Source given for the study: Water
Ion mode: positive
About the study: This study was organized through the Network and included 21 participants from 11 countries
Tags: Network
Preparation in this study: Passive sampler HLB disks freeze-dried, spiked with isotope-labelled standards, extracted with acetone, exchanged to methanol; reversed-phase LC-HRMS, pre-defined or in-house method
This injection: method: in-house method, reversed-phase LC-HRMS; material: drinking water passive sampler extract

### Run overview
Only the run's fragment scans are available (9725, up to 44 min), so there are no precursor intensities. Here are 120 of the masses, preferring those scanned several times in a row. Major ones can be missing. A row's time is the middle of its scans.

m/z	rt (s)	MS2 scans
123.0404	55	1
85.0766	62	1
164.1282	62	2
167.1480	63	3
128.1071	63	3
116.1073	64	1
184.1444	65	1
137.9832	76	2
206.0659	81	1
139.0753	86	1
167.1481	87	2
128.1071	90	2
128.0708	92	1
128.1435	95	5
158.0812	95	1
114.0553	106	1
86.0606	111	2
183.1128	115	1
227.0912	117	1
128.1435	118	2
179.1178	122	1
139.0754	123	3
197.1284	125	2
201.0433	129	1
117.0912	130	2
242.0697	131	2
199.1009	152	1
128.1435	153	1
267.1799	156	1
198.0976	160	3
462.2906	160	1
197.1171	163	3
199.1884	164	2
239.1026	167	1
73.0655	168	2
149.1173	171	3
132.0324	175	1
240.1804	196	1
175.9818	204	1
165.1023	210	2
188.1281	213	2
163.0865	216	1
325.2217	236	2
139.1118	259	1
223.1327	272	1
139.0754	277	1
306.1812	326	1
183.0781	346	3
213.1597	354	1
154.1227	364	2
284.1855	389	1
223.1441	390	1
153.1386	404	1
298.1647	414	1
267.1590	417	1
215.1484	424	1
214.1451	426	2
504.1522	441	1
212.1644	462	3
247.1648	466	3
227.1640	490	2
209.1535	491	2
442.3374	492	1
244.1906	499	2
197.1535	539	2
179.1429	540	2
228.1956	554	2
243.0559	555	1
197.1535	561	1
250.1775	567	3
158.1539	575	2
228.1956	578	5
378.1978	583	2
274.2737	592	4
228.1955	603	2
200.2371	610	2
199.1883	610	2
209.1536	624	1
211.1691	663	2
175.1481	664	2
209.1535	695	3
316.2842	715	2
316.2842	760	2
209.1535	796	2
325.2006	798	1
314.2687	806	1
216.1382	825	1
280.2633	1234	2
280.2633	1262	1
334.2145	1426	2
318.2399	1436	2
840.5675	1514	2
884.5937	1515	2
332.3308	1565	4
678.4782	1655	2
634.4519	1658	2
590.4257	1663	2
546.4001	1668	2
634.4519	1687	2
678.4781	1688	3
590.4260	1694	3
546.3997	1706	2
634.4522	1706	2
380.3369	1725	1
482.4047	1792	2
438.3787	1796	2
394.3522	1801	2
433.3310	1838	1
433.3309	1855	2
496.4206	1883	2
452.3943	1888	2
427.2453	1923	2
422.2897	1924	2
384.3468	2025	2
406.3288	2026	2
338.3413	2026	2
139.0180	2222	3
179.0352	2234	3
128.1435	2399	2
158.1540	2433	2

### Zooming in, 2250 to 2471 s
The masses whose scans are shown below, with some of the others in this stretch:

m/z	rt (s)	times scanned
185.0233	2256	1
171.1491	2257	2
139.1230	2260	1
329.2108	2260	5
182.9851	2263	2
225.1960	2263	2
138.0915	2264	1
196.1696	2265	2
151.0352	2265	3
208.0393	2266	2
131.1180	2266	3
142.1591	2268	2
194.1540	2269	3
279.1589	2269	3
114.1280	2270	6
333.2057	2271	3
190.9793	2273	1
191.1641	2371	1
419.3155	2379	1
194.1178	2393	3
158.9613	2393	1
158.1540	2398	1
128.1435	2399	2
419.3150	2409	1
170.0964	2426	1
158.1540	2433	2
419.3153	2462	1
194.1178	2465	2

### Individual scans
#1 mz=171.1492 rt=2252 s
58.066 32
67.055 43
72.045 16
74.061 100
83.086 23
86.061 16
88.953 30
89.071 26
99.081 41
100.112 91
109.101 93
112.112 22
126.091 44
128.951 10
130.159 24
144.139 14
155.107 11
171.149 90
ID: Losses from the precursor: HCN to 144.139, C2H7N to 126.091. C9H19N2O+; most likely C9H18N2O as [M+H]+. No structure assigned. Estimated probability 0.86.

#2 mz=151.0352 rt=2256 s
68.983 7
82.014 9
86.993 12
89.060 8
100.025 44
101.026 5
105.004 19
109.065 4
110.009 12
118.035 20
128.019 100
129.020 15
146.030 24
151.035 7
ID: Likely magnesium adduct ion: MgC5H7N2O2+. Estimated probability 0.79.

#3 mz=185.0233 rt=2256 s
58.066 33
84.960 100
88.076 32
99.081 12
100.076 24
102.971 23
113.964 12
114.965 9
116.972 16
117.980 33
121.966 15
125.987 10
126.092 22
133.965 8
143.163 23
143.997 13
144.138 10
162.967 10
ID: No confident formula. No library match.

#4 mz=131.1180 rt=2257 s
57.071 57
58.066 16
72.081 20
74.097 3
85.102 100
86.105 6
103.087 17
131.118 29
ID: Losses from the precursor: C2H4 to 103.087. C6H15N2O+; most likely C6H14N2O as [M+H]+. No structure assigned. Estimated probability 0.93.
Chance of each structure for C6H14N2O [M+H]+:
  N-butyl-N-ethylnitrous amide, CCCCN(CC)N=O, p=31%
  something else, p=69%

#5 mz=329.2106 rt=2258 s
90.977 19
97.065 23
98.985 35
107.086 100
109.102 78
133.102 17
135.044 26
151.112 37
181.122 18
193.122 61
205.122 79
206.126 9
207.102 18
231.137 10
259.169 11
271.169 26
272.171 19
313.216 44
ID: C21H29O3+; most likely C21H28O3 as [M+H]+. No structure assigned. Estimated probability 0.75.

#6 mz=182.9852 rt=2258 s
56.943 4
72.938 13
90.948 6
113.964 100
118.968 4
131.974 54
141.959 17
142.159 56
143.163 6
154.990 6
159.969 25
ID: Likely inorganic or metal-containing ion. Estimated probability 0.80.

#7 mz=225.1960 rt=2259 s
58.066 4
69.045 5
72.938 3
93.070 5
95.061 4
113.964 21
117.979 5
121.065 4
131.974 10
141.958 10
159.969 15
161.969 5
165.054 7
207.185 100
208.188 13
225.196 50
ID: Losses from the precursor: H2O to 207.185. C13H25N2O+; most likely C13H24N2O as [M+H]+. No structure assigned. Estimated probability 0.83.
Chance of each structure for C13H24N2O [M+H]+:
  1-(1H-imidazol-2-yl)decan-1-ol, CCCCCCCCCC(O)c1ncc[nH]1, p=24%
  1-(1H-imidazol-2-yl)decan-2-ol, CCCCCCCCC(O)Cc1ncc[nH]1, p=10%
  CCCCCCCCCC(O)c1cnc[nH]1 (in silico), p=3%
  something else, p=63%

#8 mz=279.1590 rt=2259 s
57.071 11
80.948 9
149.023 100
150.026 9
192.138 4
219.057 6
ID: C16H23O4+; most likely C16H22O4 as [M+H]+. No structure assigned. Estimated probability 0.74. Class: Benzene and substituted derivatives. A better scan would help confirm this.
Chance of each structure for C16H22O4 [M+H]+:
  O=C1CCC2(CC1)OOC1(O2)C2CC3CC(C2)CC1C3, p=38%
  Dibutyl phthalate, CCCCOC(=O)c1ccccc1C(=O)OCCCC, p=15%
  Diisobutyl phthalate, CC(C)COC(=O)c1ccccc1C(=O)OCC(C)C, p=6%
  something else, p=41%

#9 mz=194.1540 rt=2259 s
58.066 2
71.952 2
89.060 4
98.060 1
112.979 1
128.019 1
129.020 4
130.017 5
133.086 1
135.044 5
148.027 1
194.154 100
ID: Ion formula probably C12H20NO+. The call may need more than this one scan.

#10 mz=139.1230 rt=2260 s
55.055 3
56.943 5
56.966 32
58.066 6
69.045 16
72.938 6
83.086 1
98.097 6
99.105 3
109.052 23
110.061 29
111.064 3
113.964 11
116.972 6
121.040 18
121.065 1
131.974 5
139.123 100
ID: Ion formula probably C8H15N2+. The call may need more than this one scan.

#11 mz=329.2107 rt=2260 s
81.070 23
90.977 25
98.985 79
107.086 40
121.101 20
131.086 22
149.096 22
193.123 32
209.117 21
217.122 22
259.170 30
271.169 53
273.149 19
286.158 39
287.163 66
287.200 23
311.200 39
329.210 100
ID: Losses from the precursor: H2O to 311.200, C2H2O to 287.200, C3H6 to 287.163, C4H8 to 273.149. C21H29O3+; most likely C21H28O3 as [M+H]+. No structure assigned. Estimated probability 0.83.
Chance of each structure for C21H28O3 [M+H]+:
  CCCCCc1cc(O)c2c(c1)OC(C)(C)C1=C2C(=O)C(C)CC1, p=8%
  CCCCCc1cc(O)c2c(c1)OC(C)(C)C1=C2CC(C)CC1=O, p=8%
  something else, p=84%

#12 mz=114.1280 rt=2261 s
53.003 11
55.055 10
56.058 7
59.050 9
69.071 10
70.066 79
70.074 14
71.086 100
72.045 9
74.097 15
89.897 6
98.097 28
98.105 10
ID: Ion formula probably C7H16N+. Estimated probability 0.67.

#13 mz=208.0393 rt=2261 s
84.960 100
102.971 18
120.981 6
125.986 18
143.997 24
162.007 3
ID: Likely calcium adduct ion: CaC7H10N3O2+. Estimated probability 0.80.

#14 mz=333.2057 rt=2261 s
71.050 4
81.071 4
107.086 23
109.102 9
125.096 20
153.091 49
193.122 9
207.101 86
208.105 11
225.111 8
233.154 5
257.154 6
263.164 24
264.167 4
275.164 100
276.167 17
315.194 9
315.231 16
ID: [M+H]+ of C20H28O4; a weak lead is Cannabichromanon, CCCCCc1cc(O)c2c(c1)OC(C)(C)C(CCC(C)=O)C2=O or something close to it. Estimated probability 0.52.
Chance of each structure for C20H28O4 [M+H]+:
  Cannabichromanon, CCCCCc1cc(O)c2c(c1)OC(C)(C)C(CCC(C)=O)C2=O, p=33%
  something else, p=67%

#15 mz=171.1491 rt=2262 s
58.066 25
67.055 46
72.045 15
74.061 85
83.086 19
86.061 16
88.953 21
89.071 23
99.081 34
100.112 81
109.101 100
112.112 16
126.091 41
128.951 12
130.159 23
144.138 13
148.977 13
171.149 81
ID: Losses from the precursor: HCN to 144.138, C2H7N to 126.091. C9H19N2O+; most likely C9H18N2O as [M+H]+. No structure assigned. Estimated probability 0.85.

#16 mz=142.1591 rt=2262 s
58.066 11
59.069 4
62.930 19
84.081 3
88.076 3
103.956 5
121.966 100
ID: Ion formula probably C9H20N+. A better scan would help confirm this. Some main peaks are unassigned, so the spectrum may be mixed.

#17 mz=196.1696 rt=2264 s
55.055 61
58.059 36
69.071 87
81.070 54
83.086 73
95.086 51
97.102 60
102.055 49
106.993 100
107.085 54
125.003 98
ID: The ion is C12H22NO+. Estimated probability 0.99.

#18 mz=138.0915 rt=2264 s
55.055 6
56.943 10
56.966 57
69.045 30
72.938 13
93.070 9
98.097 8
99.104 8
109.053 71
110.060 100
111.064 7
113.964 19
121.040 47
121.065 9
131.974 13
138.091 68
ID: Losses from the precursor: C2H4 to 110.060. C8H12NO+; most likely C8H11NO as [M+H]+. No structure assigned.

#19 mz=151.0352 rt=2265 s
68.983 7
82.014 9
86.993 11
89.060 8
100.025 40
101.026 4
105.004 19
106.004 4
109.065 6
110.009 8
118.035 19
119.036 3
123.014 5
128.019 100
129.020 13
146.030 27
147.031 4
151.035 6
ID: Likely magnesium adduct ion: MgC5H7N2O2+. Estimated probability 0.79.

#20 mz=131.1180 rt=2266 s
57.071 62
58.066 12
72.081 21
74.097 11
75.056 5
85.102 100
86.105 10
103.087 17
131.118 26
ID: Losses from the precursor: C2H4 to 103.087. C6H15N2O+; most likely C6H14N2O as [M+H]+. No structure assigned. Estimated probability 0.93.
Chance of each structure for C6H14N2O [M+H]+:
  N-butyl-N-ethylnitrous amide, CCCCN(CC)N=O, p=31%
  something else, p=69%

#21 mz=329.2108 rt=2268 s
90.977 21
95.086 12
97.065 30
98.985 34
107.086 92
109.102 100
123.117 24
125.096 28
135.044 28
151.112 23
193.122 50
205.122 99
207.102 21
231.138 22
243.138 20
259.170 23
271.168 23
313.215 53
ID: C21H29O3+; most likely C21H28O3 as [M+H]+. No structure assigned. Estimated probability 0.75.

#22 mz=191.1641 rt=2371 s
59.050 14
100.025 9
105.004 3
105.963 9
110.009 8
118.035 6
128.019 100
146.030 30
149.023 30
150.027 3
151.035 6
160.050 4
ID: Ion formula probably C10H23O3+. Some main peaks are unassigned, so the spectrum may be mixed.

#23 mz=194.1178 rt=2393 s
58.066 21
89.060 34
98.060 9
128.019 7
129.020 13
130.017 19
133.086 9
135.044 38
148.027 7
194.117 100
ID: Losses from the precursor: C3H9N to 135.044. Low-mass fragments fit 98.060 C5H8NO+, 89.060 C4H9O2+. Possible markers: 89.060 (polyethylene glycol unit). No confident formula. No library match.

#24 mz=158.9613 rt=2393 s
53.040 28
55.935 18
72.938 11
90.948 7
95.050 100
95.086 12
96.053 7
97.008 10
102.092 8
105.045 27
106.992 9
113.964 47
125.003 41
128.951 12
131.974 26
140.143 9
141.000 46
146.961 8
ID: Losses from the precursor: CH2O to 128.951. No confident formula. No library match.

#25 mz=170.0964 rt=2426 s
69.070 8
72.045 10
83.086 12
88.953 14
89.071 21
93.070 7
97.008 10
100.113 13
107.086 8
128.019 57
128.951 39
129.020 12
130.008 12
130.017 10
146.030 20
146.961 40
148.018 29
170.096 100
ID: Ion formula probably C12H12N+. The call may need more than this one scan. Some main peaks are unassigned, so the spectrum may be mixed.

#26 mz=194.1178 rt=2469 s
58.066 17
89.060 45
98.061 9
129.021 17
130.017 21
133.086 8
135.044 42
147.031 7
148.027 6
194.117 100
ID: Losses from the precursor: C3H9N to 135.044. No confident formula. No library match.

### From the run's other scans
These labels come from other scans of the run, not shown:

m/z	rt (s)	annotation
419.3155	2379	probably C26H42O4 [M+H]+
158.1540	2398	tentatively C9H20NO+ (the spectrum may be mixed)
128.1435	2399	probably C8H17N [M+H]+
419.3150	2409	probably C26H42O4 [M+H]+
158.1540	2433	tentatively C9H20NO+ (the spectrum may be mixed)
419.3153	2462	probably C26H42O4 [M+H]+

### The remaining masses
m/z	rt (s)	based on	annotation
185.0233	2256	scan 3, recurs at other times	unassigned (perhaps background, or a peak's tail)
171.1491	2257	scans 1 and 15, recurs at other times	probably C9H18N2O [M+H]+ (perhaps background, or a peak's tail)
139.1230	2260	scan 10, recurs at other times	tentatively C8H15N2+ (perhaps background, or a peak's tail)
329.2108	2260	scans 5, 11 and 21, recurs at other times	probably C21H28O3 [M+H]+ (perhaps background, or a peak's tail)
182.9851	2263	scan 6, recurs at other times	probably an inorganic or metal-containing ion (perhaps background, or a peak's tail)
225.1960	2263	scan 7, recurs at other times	probably C13H24N2O [M+H]+ (perhaps background, or a peak's tail)
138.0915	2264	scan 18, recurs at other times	probably C8H11NO [M+H]+ (perhaps background, or a peak's tail)
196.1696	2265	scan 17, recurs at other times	C12H22NO+ (perhaps background, or a peak's tail)
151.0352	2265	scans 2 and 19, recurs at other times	probably a magnesium adduct ion (perhaps background, or a peak's tail)
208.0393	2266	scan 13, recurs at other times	probably a calcium adduct ion (perhaps background, or a peak's tail)
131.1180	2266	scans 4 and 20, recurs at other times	probably C6H14N2O [M+H]+ (perhaps background, or a peak's tail)
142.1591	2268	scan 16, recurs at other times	tentatively C9H20N+ (the spectrum may be mixed) (perhaps background, or a peak's tail)
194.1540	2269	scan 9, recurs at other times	tentatively C12H20NO+ (perhaps background, or a peak's tail)
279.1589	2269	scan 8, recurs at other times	probably C16H22O4 [M+H]+ (perhaps background, or a peak's tail)
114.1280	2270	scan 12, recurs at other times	tentatively C7H16N+ (perhaps background, or a peak's tail)
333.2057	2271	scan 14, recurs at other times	tentatively Cannabichromanon or an isomer, C20H28O4 [M+H]+ (perhaps background, or a peak's tail)
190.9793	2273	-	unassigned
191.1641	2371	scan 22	tentatively C10H23O3+ (the spectrum may be mixed)
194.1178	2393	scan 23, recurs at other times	unassigned (perhaps background, or a peak's tail)
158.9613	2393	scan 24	unassigned
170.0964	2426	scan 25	tentatively C12H12N+ (the spectrum may be mixed)
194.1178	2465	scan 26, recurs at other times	unassigned (perhaps background, or a peak's tail)